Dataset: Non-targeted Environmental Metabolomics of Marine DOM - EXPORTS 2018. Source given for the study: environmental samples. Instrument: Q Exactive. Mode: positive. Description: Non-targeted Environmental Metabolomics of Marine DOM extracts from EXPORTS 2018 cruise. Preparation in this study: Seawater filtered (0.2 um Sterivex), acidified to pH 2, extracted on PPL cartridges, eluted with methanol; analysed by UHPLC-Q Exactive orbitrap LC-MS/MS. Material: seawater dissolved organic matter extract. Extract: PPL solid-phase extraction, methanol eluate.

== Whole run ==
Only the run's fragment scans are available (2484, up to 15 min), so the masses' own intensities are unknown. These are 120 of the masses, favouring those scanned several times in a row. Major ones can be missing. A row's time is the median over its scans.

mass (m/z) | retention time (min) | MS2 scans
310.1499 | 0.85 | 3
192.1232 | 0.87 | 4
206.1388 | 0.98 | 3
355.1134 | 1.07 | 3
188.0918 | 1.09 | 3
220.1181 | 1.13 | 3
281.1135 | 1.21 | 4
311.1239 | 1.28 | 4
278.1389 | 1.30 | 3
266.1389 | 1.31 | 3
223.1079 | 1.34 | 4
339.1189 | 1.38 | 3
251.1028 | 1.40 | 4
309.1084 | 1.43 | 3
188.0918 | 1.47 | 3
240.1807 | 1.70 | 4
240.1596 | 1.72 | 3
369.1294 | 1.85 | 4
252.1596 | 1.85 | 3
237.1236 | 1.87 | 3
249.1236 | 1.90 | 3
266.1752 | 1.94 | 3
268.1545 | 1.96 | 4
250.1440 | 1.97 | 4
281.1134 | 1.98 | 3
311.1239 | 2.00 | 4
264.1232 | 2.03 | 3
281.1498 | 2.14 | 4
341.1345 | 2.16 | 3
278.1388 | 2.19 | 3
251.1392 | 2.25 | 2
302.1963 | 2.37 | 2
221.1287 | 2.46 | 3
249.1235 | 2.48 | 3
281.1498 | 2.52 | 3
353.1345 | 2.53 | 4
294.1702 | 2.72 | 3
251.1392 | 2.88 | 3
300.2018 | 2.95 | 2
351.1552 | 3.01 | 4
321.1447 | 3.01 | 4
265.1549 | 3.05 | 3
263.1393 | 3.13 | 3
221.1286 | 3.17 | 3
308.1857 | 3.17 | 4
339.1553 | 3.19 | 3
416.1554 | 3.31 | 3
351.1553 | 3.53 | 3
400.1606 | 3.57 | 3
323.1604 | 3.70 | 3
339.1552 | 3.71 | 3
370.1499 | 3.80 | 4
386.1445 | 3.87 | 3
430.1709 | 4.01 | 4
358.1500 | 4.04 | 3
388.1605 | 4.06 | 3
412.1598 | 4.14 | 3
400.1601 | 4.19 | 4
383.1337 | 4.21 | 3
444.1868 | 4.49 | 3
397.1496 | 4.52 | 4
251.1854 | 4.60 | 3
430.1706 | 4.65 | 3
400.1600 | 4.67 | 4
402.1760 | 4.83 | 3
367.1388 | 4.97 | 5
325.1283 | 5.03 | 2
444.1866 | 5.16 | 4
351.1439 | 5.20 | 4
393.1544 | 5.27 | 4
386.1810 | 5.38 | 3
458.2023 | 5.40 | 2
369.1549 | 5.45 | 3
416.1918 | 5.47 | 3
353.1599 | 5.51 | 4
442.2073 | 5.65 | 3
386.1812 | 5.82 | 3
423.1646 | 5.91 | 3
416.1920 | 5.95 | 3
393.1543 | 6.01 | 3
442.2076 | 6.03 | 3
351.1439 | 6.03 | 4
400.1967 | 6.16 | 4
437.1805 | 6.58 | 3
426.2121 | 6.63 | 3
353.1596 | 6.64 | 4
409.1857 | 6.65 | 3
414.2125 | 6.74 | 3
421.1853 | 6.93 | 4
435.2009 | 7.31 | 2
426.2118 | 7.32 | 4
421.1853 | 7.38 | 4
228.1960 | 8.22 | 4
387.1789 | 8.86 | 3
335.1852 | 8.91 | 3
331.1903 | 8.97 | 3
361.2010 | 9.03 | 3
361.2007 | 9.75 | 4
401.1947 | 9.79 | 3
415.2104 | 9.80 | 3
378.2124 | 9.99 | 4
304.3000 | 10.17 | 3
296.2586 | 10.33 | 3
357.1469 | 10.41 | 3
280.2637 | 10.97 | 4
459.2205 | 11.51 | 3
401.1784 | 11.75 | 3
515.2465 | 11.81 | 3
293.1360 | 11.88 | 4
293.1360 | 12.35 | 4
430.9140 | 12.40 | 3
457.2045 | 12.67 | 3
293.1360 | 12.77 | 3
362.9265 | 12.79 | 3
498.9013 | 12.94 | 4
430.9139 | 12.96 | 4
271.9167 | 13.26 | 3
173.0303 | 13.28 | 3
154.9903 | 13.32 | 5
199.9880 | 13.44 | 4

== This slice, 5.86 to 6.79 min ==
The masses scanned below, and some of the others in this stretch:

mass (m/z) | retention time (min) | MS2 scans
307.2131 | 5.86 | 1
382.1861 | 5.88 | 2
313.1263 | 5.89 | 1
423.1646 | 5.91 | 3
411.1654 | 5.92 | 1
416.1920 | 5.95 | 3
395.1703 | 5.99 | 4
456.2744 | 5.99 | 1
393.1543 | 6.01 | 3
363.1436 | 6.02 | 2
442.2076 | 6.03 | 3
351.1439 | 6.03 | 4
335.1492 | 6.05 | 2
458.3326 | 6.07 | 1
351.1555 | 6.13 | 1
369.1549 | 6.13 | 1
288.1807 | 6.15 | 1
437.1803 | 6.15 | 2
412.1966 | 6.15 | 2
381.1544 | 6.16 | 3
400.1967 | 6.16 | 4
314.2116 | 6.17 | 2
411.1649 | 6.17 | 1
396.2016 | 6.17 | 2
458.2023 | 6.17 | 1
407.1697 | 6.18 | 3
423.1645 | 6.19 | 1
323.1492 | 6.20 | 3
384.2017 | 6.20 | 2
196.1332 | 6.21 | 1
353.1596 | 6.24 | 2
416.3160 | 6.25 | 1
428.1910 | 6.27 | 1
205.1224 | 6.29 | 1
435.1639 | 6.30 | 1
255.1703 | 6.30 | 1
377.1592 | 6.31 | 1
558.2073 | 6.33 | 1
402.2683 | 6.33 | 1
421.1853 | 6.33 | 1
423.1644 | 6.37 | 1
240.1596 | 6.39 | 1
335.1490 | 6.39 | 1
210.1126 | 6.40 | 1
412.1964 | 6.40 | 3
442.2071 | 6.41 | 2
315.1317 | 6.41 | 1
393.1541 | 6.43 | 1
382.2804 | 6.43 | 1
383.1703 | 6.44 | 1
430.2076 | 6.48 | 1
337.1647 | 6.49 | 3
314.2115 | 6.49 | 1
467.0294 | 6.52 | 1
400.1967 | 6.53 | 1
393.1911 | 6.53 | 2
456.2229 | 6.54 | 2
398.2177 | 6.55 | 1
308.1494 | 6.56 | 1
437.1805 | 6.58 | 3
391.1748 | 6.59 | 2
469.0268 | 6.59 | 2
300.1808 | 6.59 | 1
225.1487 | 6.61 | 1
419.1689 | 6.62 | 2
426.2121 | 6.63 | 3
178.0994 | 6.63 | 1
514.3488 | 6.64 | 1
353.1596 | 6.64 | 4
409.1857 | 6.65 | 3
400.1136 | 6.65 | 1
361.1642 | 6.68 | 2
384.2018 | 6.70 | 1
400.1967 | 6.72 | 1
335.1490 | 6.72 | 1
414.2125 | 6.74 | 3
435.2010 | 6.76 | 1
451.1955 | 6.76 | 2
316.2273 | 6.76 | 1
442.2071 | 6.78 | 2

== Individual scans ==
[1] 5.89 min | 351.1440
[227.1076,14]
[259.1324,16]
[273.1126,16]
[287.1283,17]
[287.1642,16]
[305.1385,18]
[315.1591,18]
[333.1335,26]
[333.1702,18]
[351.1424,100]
C18H23O7+; most likely C18H22O7 as [M+H]+. No structure assigned.
Fragment ions: 227.1076 C15H15O2+ | 259.1324 C16H19O3+ (C2H4O4 lost) | 273.1126 C16H17O4+ (C2H6O3 lost) | 287.1283 C17H19O4+ (CH2O2 + H2O lost) | 305.1385 C17H21O5+ (CH2O2 lost) | 333.1335 C18H21O6+ (H2O lost) | 351.1424 precursor

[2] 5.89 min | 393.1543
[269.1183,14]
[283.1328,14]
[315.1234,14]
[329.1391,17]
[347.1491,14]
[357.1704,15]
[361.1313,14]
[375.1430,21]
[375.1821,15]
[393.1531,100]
C20H25O8+; most likely C20H24O8 as [M+H]+. No structure assigned.
Fragment ions: 269.1183 C17H17O3+ | 283.1328 C18H19O3+ | 315.1234 C18H19O5+ (C2H6O3 lost) | 329.1391 C19H21O5+ (CH2O2 + H2O lost) | 347.1491 C19H23O6+ (CH2O2 lost) | 375.1430 C20H23O7+ (H2O lost) | 393.1531 precursor

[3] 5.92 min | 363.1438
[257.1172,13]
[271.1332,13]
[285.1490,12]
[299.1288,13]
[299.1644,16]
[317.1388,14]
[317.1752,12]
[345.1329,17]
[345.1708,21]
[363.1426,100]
C19H23O7+; most likely C19H22O7 as [M+H]+. No structure assigned.
Fragment ions: 257.1172 C16H17O3+ | 271.1332 C17H19O3+ (C2H4O4 lost) | 285.1490 C18H21O3+ (CH2O4 lost) | 299.1288 C18H19O4+ (CH2O2 + H2O lost) | 317.1388 C18H21O5+ (CH2O2 lost) | 345.1329 C19H21O6+ (H2O lost) | 363.1426 precursor

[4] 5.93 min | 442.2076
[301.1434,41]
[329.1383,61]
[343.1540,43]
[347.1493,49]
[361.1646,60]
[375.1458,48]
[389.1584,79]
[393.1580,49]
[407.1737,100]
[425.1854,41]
C21H32NO9+; most likely C21H28O9 as [M+NH4]+. No structure assigned.
Fragment ions: 301.1434 C18H21O4+ | 329.1383 C19H21O5+ | 343.1540 C20H23O5+ | 347.1493 C19H23O6+ | 361.1646 C20H25O6+

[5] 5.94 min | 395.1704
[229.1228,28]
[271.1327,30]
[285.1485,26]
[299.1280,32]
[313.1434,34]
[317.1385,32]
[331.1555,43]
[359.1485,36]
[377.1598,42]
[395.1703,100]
C20H27O8+; most likely C20H26O8 as [M+H]+. No structure assigned.
Fragment ions: 229.1228 C15H17O2+ | 271.1327 C17H19O3+ | 285.1485 C18H21O3+ | 299.1280 C18H19O4+ | 313.1434 C19H21O4+ | 317.1385 C18H21O5+ (C2H6O3 lost) | 359.1485 C20H23O6+ (2 H2O lost) | 377.1598 C20H25O7+ (H2O lost) | 395.1703 precursor

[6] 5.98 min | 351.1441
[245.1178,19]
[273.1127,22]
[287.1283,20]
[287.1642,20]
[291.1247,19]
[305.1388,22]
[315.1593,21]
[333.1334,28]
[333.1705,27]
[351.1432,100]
C18H23O7+; most likely C18H22O7 as [M+H]+. No structure assigned.
Fragment ions: 245.1178 C15H17O3+ | 273.1127 C16H17O4+ (C2H6O3 lost) | 287.1283 C17H19O4+ (CH2O2 + H2O lost) | 305.1388 C17H21O5+ (CH2O2 lost) | 333.1334 C18H21O6+ (H2O lost) | 351.1432 precursor

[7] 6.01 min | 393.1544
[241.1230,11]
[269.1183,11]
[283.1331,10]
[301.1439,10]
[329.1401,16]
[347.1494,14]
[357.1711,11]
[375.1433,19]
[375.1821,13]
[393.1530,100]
C20H25O8+; most likely C20H24O8 as [M+H]+. No structure assigned.
Fragment ions: 241.1230 C16H17O2+ | 269.1183 C17H17O3+ | 283.1331 C18H19O3+ | 301.1439 C18H21O4+ (C2H4O4 lost) | 347.1494 C19H23O6+ (CH2O2 lost) | 375.1433 C20H23O7+ (H2O lost) | 393.1530 precursor

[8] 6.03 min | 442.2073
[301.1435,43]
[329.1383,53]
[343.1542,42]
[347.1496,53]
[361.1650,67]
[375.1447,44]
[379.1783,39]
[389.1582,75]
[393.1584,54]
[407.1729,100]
C21H32NO9+; most likely C21H28O9 as [M+NH4]+. No structure assigned.
Fragment ions: 301.1435 C18H21O4+ | 329.1383 C19H21O5+ | 343.1542 C20H23O5+ | 347.1496 C19H23O6+ | 361.1650 C20H25O6+ | 375.1447 C20H23O7+

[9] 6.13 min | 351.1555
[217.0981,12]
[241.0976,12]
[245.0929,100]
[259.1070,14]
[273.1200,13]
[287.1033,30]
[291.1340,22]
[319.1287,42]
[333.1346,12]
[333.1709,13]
Precursor loses CH4O to 319.1287, C2H4O2 to 291.1340. Tentative formulas, best first: C17H23N2O6+, score 0.29. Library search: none.

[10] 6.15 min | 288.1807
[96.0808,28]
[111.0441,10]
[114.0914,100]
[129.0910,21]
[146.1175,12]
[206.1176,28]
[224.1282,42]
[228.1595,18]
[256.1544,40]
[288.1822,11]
C14H26NO5+; most likely C14H25NO5 as [M+H]+. No structure assigned. Class: Fatty Acyls.
Fragment ions: 96.0808 C6H10N+ | 111.0441 C6H7O2+ | 114.0914 C6H12NO+ | 129.0910 C7H13O2+ | 146.1175 C7H16NO2+ | 206.1176 C12H16NO2+ | 224.1282 C12H18NO3+ | 228.1595 C12H22NO3+ (C2H4O2 lost) | 256.1544 C13H22NO4+ (CH4O lost) | 288.1822 precursor
Chance of each structure for C14H25NO5 [M+H]+: COC(=O)CCCCCNC(=O)CCCCCC(=O)O (in silico) (10%) | COC(=O)CCCCCNC(=O)CCCCC(=O)OC (in silico) (5%) | none of these (85%)

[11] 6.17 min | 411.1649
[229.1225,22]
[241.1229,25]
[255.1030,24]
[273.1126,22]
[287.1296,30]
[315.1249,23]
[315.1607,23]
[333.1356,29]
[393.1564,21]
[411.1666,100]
Tentative composition C20H27O9+.

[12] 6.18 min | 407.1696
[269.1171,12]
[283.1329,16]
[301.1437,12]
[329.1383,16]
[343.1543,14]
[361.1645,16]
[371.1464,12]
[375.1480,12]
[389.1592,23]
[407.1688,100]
Composition C21H27O8+; not identified further.
Fragment ions: 269.1171 C17H17O3+ | 283.1329 C18H19O3+ | 301.1437 C18H21O4+ | 329.1383 C19H21O5+ (C2H6O3 lost) | 343.1543 C20H23O5+ (CH2O2 + H2O lost) | 361.1645 C20H25O6+ (CH2O2 lost) | 389.1592 C21H25O7+ (H2O lost) | 407.1688 precursor

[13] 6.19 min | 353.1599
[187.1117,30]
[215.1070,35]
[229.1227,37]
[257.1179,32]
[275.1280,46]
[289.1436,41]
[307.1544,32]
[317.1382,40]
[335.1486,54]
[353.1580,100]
C18H25O7+; most likely C18H24O7 as [M+H]+. No structure assigned.
Fragment ions: 187.1117 C13H15O+ | 215.1070 C14H15O2+ | 229.1227 C15H17O2+ | 257.1179 C16H17O3+ | 275.1280 C16H19O4+ (C2H6O3 lost) | 289.1436 C17H21O4+ (CH2O2 + H2O lost) | 307.1544 C17H23O5+ (CH2O2 lost) | 317.1382 C18H21O5+ (2 H2O lost) | 335.1486 C18H23O6+ (H2O lost) | 353.1580 precursor

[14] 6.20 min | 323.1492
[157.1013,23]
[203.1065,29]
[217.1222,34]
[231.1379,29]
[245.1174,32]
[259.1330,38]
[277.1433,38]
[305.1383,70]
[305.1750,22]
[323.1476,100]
Composition C17H23O6+; not identified further.
Fragment ions: 157.1013 C12H13+ | 203.1065 C13H15O2+ | 217.1222 C14H17O2+ | 231.1379 C15H19O2+ (C2H4O4 lost) | 245.1174 C15H17O3+ (C2H6O3 lost) | 259.1330 C16H19O3+ (CH2O2 + H2O lost) | 277.1433 C16H21O4+ (CH2O2 lost) | 305.1383 C17H21O5+ (H2O lost) | 323.1476 precursor

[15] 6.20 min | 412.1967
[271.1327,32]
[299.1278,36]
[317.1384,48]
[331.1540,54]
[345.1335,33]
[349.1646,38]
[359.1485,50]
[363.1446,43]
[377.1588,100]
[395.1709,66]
C20H30NO8+; most likely C20H26O8 as [M+NH4]+. No structure assigned.
Fragment ions: 271.1327 C17H19O3+ | 299.1278 C18H19O4+ | 317.1384 C18H21O5+ | 331.1540 C19H23O5+ | 345.1335 C19H21O6+ | 349.1646 C19H25O6+ (CH5NO2 lost) | 359.1485 C20H23O6+ (2 H2O + NH3 lost) | 363.1446 C19H23O7+ | 377.1588 C20H25O7+ (H2O + NH3 lost) | 395.1709 C20H27O8+ (NH3 lost)

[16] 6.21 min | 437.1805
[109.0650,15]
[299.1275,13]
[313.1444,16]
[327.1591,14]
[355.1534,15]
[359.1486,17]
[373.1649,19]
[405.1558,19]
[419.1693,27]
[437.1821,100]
C22H29O9+; most likely C22H28O9 as [M+H]+. No structure assigned. Class: Prenol lipids.
Fragment ions: 109.0650 C7H9O+ | 299.1275 C18H19O4+ | 313.1444 C19H21O4+ | 327.1591 C20H23O4+ | 355.1534 C21H23O5+ | 359.1486 C20H23O6+ (C2H6O3 lost) | 373.1649 C21H25O6+ (CH2O2 + H2O lost) | 405.1558 C21H25O8+ (CH4O lost) | 419.1693 C22H27O8+ (H2O lost) | 437.1821 precursor

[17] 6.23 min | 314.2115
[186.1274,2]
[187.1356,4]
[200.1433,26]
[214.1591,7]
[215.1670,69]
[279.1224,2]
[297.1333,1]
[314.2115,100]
C20H28NO2+; most likely C20H27NO2 as [M+H]+. No structure assigned.
Fragment ions: 200.1433 C14H18N+ | 214.1591 C15H20N+ | 215.1670 C15H21N+• | 314.2115 precursor

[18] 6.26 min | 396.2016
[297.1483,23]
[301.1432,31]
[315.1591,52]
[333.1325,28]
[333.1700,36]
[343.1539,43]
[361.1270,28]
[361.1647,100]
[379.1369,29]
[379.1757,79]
C20H30NO7+; most likely C20H26O7 as [M+NH4]+. No structure assigned.
Fragment ions: 297.1483 C19H21O3+ | 301.1432 C18H21O4+ | 315.1591 C19H23O4+ | 333.1325 C18H21O6+ | 333.1700 C19H25O5+ (CH5NO2 lost) | 343.1539 C20H23O5+ (2 H2O + NH3 lost) | 361.1647 C20H25O6+ (H2O + NH3 lost) | 379.1757 C20H27O7+ (NH3 lost)

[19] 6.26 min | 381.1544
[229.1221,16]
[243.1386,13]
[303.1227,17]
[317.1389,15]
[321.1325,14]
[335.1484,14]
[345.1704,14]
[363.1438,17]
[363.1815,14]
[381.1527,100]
Composition C19H25O8+; not identified further.
Fragment ions: 229.1221 C15H17O2+ | 243.1386 C16H19O2+ | 303.1227 C17H19O5+ (C2H6O3 lost) | 317.1389 C18H21O5+ (CH2O2 + H2O lost) | 321.1325 C17H21O6+ (C2H4O2 lost) | 335.1484 C18H23O6+ (CH2O2 lost) | 363.1438 C19H23O7+ (H2O lost) | 381.1527 precursor

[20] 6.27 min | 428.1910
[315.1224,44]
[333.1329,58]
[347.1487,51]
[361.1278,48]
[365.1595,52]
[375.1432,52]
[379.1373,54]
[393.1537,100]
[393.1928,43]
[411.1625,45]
C20H30NO9+; most likely C20H26O9 as [M+NH4]+. No structure assigned.
Fragment ions: 315.1224 C18H19O5+ | 333.1329 C18H21O6+ | 347.1487 C19H23O6+ | 361.1278 C19H21O7+ | 365.1595 C19H25O7+ (CH5NO2 lost) | 375.1432 C20H23O7+ (2 H2O + NH3 lost) | 393.1537 C20H25O8+ (H2O + NH3 lost)

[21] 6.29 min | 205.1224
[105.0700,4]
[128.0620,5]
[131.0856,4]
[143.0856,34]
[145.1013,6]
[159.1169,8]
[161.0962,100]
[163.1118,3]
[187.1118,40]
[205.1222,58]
Composition C13H17O2+; not identified further.
Fragment ions: 143.0856 C11H11+ (C2H6O2 lost) | 145.1013 C11H13+ (C2H4O2 lost) | 159.1169 C12H15+ (CH2O2 lost) | 161.0962 C11H13O+ (C2H4O lost) | 187.1118 C13H15O+ (H2O lost) | 205.1222 precursor

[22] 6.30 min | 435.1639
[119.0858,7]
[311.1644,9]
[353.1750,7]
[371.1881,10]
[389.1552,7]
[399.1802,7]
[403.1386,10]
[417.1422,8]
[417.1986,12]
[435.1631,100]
Tentative composition C20H28NaO9+. This ion alone may not settle the call.
Fragment ions: 119.0858 C9H11+ | 435.1631 precursor

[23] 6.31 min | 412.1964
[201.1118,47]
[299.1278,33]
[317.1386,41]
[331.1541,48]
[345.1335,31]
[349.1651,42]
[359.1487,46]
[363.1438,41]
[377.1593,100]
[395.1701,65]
C20H30NO8+; most likely C20H26O8 as [M+NH4]+. No structure assigned.
Fragment ions: 201.1118 C10H17O4+ | 299.1278 C18H19O4+ | 317.1386 C18H21O5+ | 331.1541 C19H23O5+ | 345.1335 C19H21O6+ | 349.1651 C19H25O6+ (CH5NO2 lost) | 359.1487 C20H23O6+ (2 H2O + NH3 lost) | 363.1438 C19H23O7+ | 377.1593 C20H25O7+ (H2O + NH3 lost) | 395.1701 C20H27O8+ (NH3 lost)

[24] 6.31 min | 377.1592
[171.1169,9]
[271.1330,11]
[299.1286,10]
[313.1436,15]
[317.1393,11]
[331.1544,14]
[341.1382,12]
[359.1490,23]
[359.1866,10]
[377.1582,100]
Composition C20H25O7+; not identified further.
Fragment ions: 171.1169 C13H15+ | 271.1330 C17H19O3+ | 299.1286 C18H19O4+ (C2H6O3 lost) | 313.1436 C19H21O4+ (CH2O2 + H2O lost) | 317.1393 C18H21O5+ (C2H4O2 lost) | 331.1544 C19H23O5+ (CH2O2 lost) | 341.1382 C20H21O5+ (2 H2O lost) | 359.1490 C20H23O6+ (H2O lost) | 377.1582 precursor

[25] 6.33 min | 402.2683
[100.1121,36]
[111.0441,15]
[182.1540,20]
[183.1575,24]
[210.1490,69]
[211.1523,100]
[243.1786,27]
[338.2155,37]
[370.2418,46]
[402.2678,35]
Precursor loses CH4O to 370.2418. Small ions: 111.0441 C6H7O2+, 100.1121 C6H14N+. Tentative formulas, best first: C21H40NO4S+, score 0.43. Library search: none.

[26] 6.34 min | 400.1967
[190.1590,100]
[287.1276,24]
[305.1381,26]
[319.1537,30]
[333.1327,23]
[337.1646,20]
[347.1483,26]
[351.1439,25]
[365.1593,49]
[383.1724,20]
Composition C19H30NO8+; not identified further.
Fragment ions: 190.1590 C13H20N+ | 287.1276 C17H19O4+ | 305.1381 C17H21O5+ | 319.1537 C18H23O5+ | 333.1327 C18H21O6+ | 337.1646 C18H25O6+ (CH5NO2 lost) | 347.1483 C19H23O6+ (2 H2O + NH3 lost) | 351.1439 C18H23O7+ | 365.1593 C19H25O7+ (H2O + NH3 lost)

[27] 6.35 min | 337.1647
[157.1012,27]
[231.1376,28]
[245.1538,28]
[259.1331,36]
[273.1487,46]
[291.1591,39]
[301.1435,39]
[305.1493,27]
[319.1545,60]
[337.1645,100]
Composition C18H25O6+; not identified further.
Fragment ions: 157.1012 C12H13+ | 231.1376 C15H19O2+ | 245.1538 C16H21O2+ (C2H4O4 lost) | 259.1331 C16H19O3+ (C2H6O3 lost) | 273.1487 C17H21O3+ (CH2O2 + H2O lost) | 291.1591 C17H23O4+ (CH2O2 lost) | 301.1435 C18H21O4+ (2 H2O lost) | 319.1545 C18H23O5+ (H2O lost) | 337.1645 precursor

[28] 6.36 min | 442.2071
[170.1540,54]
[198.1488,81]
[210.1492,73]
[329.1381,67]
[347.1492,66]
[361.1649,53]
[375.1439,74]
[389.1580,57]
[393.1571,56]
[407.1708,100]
Composition C21H32NO9+; not identified further.
Fragment ions: 170.1540 C10H20NO+ | 198.1488 C11H20NO2+ | 210.1492 C12H20NO2+ | 329.1381 C19H21O5+ | 347.1492 C19H23O6+ | 361.1649 C20H25O6+ | 375.1439 C20H23O7+ | 407.1708 C21H27O8+ (H2O + NH3 lost)

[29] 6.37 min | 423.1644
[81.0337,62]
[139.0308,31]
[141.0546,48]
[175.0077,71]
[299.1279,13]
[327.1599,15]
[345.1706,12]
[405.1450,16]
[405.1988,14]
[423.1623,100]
C21H27O9+; most likely C21H26O9 as [M+H]+. No structure assigned.
Fragment ions: 81.0337 C5H5O+ | 141.0546 C7H9O3+ | 299.1279 C18H19O4+ | 327.1599 C20H23O4+ (CH4O5 lost) | 345.1706 C20H25O5+ (CH2O4 lost) | 423.1623 precursor

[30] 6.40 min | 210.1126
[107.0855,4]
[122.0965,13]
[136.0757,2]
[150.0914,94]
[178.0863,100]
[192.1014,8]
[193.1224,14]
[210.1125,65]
Composition C11H16NO3+; not identified further.
Fragment ions: 122.0965 C8H12N+ (C3H4O3 lost) | 150.0914 C9H12NO+ (C2H4O2 lost) | 178.0863 C10H12NO2+ (CH4O lost) | 192.1014 C11H14NO2+ (H2O lost) | 210.1125 precursor

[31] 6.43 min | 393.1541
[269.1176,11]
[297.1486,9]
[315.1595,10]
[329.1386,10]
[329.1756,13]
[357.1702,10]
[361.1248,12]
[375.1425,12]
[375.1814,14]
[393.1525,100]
Tentative composition C20H25O8+.
Fragment ions: 269.1176 C17H17O3+ | 297.1486 C19H21O3+ (CH4O5 lost) | 315.1595 C19H23O4+ (CH2O4 lost) | 329.1386 C19H21O5+ (CH2O2 + H2O lost) | 393.1525 precursor

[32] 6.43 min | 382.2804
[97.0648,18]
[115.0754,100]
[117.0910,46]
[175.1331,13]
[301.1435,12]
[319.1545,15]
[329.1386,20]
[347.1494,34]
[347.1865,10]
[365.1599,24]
C18H40NO7+; most likely C18H36O7 as [M+NH4]+. No structure assigned.
Fragment ions: 97.0648 C6H9O+ | 115.0754 C6H11O2+ | 117.0910 C6H13O2+ | 175.1331 C9H19O3+

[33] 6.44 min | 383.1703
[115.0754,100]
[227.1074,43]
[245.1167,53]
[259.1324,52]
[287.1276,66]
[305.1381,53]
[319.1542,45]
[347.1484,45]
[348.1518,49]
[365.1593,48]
C19H27O8+; most likely C19H26O8 as [M+H]+. No structure assigned.
Fragment ions: 115.0754 C6H11O2+ | 245.1167 C15H17O3+ | 259.1324 C16H19O3+ | 287.1276 C17H19O4+ | 305.1381 C17H21O5+ (C2H6O3 lost) | 319.1542 C18H23O5+ (CH2O2 + H2O lost) | 347.1484 C19H23O6+ (2 H2O lost) | 365.1593 C19H25O7+ (H2O lost)

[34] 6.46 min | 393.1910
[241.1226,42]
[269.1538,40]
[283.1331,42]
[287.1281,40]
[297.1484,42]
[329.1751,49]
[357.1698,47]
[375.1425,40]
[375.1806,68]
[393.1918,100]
Composition C21H29O7+; not identified further.
Fragment ions: 241.1226 C16H17O2+ | 269.1538 C18H21O2+ | 283.1331 C18H19O3+ | 287.1281 C17H19O4+ | 297.1484 C19H21O3+ | 329.1751 C20H25O4+ (CH2O2 + H2O lost) | 357.1698 C21H25O5+ (2 H2O lost) | 375.1806 C21H27O6+ (H2O lost) | 393.1918 precursor

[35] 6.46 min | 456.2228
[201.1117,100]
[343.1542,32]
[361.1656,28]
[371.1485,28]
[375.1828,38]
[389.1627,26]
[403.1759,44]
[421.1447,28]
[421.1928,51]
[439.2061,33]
Composition C22H34NO9+; not identified further.
Fragment ions: 201.1117 C10H17O4+ | 343.1542 C20H23O5+ | 361.1656 C20H25O6+ | 371.1485 C21H23O6+ | 403.1759 C22H27O7+ (2 H2O + NH3 lost)

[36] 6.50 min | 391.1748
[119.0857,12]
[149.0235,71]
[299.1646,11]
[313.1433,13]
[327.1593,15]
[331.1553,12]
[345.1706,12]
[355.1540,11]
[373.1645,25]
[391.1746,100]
Composition C21H27O7+; not identified further.
Fragment ions: 119.0857 C9H11+ | 149.0235 C8H5O3+ | 299.1646 C19H23O3+ (C2H4O4 lost) | 313.1433 C19H21O4+ (C2H6O3 lost) | 327.1593 C20H23O4+ (CH2O2 + H2O lost) | 345.1706 C20H25O5+ (CH2O2 lost) | 355.1540 C21H23O5+ (2 H2O lost) | 373.1645 C21H25O6+ (H2O lost) | 391.1746 precursor

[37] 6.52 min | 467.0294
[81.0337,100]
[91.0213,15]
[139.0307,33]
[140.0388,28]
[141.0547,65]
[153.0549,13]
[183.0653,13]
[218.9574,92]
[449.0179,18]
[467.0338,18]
Precursor loses H2O to 449.0179. Small ions: 153.0549 C8H9O3+, 141.0547 C7H9O3+, 81.0337 C5H5O+. No formula scored well. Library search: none.

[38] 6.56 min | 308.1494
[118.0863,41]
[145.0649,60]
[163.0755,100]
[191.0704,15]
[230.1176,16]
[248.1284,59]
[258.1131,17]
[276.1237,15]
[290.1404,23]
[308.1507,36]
C16H22NO5+; most likely C16H21NO5 as [M+H]+. No structure assigned. Class: Carboxylic acids and derivatives.
Fragment ions: 118.0863 C5H12NO2+ | 145.0649 C10H9O+ | 163.0755 C10H11O2+ | 191.0704 C11H11O3+ | 230.1176 C14H16NO2+ (C2H6O3 lost) | 248.1284 C14H18NO3+ (C2H4O2 lost) | 258.1131 C15H16NO3+ | 276.1237 C15H18NO4+ (CH4O lost) | 308.1507 precursor

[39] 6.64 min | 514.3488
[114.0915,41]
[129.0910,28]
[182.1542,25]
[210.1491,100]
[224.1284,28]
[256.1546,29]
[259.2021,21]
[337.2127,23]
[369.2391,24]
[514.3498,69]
C26H48N3O7+; most likely C26H47N3O7 as [M+H]+. No structure assigned.
Fragment ions: 114.0915 C6H12NO+ | 129.0910 C7H13O2+ | 182.1542 C11H20NO+ | 210.1491 C12H20NO2+ | 224.1284 C12H18NO3+ | 256.1546 C13H22NO4+ | 259.2021 C13H27N2O3+ | 337.2127 C18H29N2O4+ | 369.2391 C19H33N2O5+ | 514.3498 precursor
Chance of each structure for C26H47N3O7 [M+H]+: COC(=O)CCCCCNC(=O)CCCCCNC(=O)CCCCCNC(=O)CCCCC(=O)OC (46%) | none of these (54%)

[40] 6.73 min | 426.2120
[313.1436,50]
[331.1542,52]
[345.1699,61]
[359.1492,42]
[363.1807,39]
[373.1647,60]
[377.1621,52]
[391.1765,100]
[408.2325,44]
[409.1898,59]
C21H32NO8+; most likely C21H28O8 as [M+NH4]+. No structure assigned.
Fragment ions: 313.1436 C19H21O4+ | 331.1542 C19H23O5+ | 345.1699 C20H25O5+ | 359.1492 C20H23O6+ | 363.1807 C20H27O6+ (CH5NO2 lost) | 373.1647 C21H25O6+ (2 H2O + NH3 lost) | 391.1765 C21H27O7+ (H2O + NH3 lost)

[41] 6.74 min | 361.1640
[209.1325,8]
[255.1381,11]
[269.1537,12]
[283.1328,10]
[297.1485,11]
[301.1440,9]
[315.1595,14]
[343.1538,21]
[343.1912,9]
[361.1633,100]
Composition C20H25O6+; not identified further.
Fragment ions: 209.1325 C16H17+ | 255.1381 C17H19O2+ | 269.1537 C18H21O2+ (C2H4O4 lost) | 283.1328 C18H19O3+ (C2H6O3 lost) | 297.1485 C19H21O3+ (CH2O2 + H2O lost) | 301.1440 C18H21O4+ (C2H4O2 lost) | 315.1595 C19H23O4+ (CH2O2 lost) | 343.1538 C20H23O5+ (H2O lost) | 361.1633 precursor

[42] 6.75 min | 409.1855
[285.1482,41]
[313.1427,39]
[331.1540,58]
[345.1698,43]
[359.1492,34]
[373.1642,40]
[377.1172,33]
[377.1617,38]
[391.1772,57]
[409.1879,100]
Elutes with scan 40, and together they fit one molecule, C21H28O8, as [M+NH4]+ there and [M+H]+ here. The ion is then C21H29O8+.
Fragment ions: 285.1482 C18H21O3+ | 313.1427 C19H21O4+ | 331.1540 C19H23O5+ (C2H6O3 lost) | 345.1698 C20H25O5+ (CH2O2 + H2O lost) | 359.1492 C20H23O6+ | 373.1642 C21H25O6+ (2 H2O lost) | 409.1879 precursor

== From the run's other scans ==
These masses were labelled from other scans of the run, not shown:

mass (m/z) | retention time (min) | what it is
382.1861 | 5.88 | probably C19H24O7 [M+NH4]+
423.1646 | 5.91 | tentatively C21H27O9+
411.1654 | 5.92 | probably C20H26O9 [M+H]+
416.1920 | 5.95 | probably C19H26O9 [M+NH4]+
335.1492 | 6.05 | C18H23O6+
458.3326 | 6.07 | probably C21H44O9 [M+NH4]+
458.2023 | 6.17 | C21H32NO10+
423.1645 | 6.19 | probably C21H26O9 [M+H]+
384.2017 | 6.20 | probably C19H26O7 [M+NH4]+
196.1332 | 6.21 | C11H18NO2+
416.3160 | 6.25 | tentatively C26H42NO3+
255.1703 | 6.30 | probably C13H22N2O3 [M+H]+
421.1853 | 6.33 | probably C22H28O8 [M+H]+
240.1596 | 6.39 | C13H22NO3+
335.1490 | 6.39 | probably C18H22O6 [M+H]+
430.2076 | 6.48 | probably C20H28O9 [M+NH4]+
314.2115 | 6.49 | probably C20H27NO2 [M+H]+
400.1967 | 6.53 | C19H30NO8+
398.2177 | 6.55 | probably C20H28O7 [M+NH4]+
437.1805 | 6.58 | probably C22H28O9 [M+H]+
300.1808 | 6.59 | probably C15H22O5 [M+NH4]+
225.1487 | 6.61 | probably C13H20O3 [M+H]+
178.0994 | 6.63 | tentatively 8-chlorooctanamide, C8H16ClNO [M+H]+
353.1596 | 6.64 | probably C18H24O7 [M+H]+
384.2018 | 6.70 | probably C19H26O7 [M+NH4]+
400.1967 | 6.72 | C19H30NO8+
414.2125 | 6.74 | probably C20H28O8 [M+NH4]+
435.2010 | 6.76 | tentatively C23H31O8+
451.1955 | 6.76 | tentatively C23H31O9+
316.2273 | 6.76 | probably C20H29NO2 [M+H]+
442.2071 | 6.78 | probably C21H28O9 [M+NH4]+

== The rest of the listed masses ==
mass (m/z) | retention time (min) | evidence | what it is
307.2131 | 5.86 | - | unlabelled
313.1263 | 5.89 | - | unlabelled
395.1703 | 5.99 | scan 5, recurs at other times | probably C20H26O8 [M+H]+ (perhaps background, or a peak's tail)
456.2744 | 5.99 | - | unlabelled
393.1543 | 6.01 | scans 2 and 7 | probably C20H24O8 [M+H]+
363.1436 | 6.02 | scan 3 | probably C19H22O7 [M+H]+
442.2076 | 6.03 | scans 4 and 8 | probably C21H28O9 [M+NH4]+
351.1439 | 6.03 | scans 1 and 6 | probably C18H22O7 [M+H]+
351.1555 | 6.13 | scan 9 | unlabelled
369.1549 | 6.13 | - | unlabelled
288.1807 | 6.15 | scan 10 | probably C14H25NO5 [M+H]+
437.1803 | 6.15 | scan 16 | probably C22H28O9 [M+H]+
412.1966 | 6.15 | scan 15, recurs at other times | probably C20H26O8 [M+NH4]+ (perhaps background, or a peak's tail)
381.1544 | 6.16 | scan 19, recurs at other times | C19H25O8+ (perhaps background, or a peak's tail)
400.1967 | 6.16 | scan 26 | C19H30NO8+
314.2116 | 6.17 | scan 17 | probably C20H27NO2 [M+H]+
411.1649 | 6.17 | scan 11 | tentatively C20H27O9+
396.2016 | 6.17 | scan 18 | probably C20H26O7 [M+NH4]+
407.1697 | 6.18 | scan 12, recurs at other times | C21H27O8+ (perhaps background, or a peak's tail)
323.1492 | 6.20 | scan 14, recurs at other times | C17H23O6+ (perhaps background, or a peak's tail)
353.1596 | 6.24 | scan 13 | probably C18H24O7 [M+H]+
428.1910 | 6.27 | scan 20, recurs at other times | probably C20H26O9 [M+NH4]+ (perhaps background, or a peak's tail)
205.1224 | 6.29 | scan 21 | C13H17O2+
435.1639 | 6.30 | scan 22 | tentatively C20H28NaO9+
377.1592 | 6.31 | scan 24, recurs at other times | C20H25O7+ (perhaps background, or a peak's tail)
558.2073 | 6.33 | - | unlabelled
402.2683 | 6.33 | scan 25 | unlabelled
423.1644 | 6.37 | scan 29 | probably C21H26O9 [M+H]+
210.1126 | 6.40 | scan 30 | C11H16NO3+
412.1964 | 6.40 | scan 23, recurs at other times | probably C20H26O8 [M+NH4]+ (perhaps background, or a peak's tail)
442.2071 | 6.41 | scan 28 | C21H32NO9+
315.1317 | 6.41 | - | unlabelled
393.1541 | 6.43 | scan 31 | tentatively C20H25O8+
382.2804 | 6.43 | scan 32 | probably C18H36O7 [M+NH4]+
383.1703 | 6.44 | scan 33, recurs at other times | probably C19H26O8 [M+H]+ (perhaps background, or a peak's tail)
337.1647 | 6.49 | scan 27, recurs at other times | C18H25O6+ (perhaps background, or a peak's tail)
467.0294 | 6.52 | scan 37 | unlabelled
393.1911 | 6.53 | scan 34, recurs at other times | C21H29O7+ (perhaps background, or a peak's tail)
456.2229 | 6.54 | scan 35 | C22H34NO9+
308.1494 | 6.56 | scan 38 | probably C16H21NO5 [M+H]+
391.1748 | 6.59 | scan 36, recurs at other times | C21H27O7+ (perhaps background, or a peak's tail)
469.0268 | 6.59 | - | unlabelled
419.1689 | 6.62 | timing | probably [M+H-H2O]+ of the molecule that gives 437.1805 (C22H28O9)
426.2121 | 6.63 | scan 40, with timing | probably [M+NH4]+ of the molecule that gives 409.1857 (C21H28O8)
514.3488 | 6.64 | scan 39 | probably C26H47N3O7 [M+H]+
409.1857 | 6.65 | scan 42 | probably C21H28O8 [M+H]+
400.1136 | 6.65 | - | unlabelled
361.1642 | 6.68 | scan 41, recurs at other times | C20H25O6+ (perhaps background, or a peak's tail)
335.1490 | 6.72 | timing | probably [M+H-H2O]+ of the molecule that gives 353.1596 (C18H24O7)

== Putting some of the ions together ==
- At 6.58 min, 2 masses probably come from one molecule, C22H28O9: 437.1805 [M+H]+ and 419.1689 [M+H-H2O]+.
- At 6.64 min, 2 masses probably come from one molecule, C18H24O7: 353.1596 [M+H]+ and 335.1490 [M+H-H2O]+.
- At 6.65 min, 2 masses probably come from one molecule, C21H28O8: 409.1857 [M+H]+ and 426.2121 [M+NH4]+.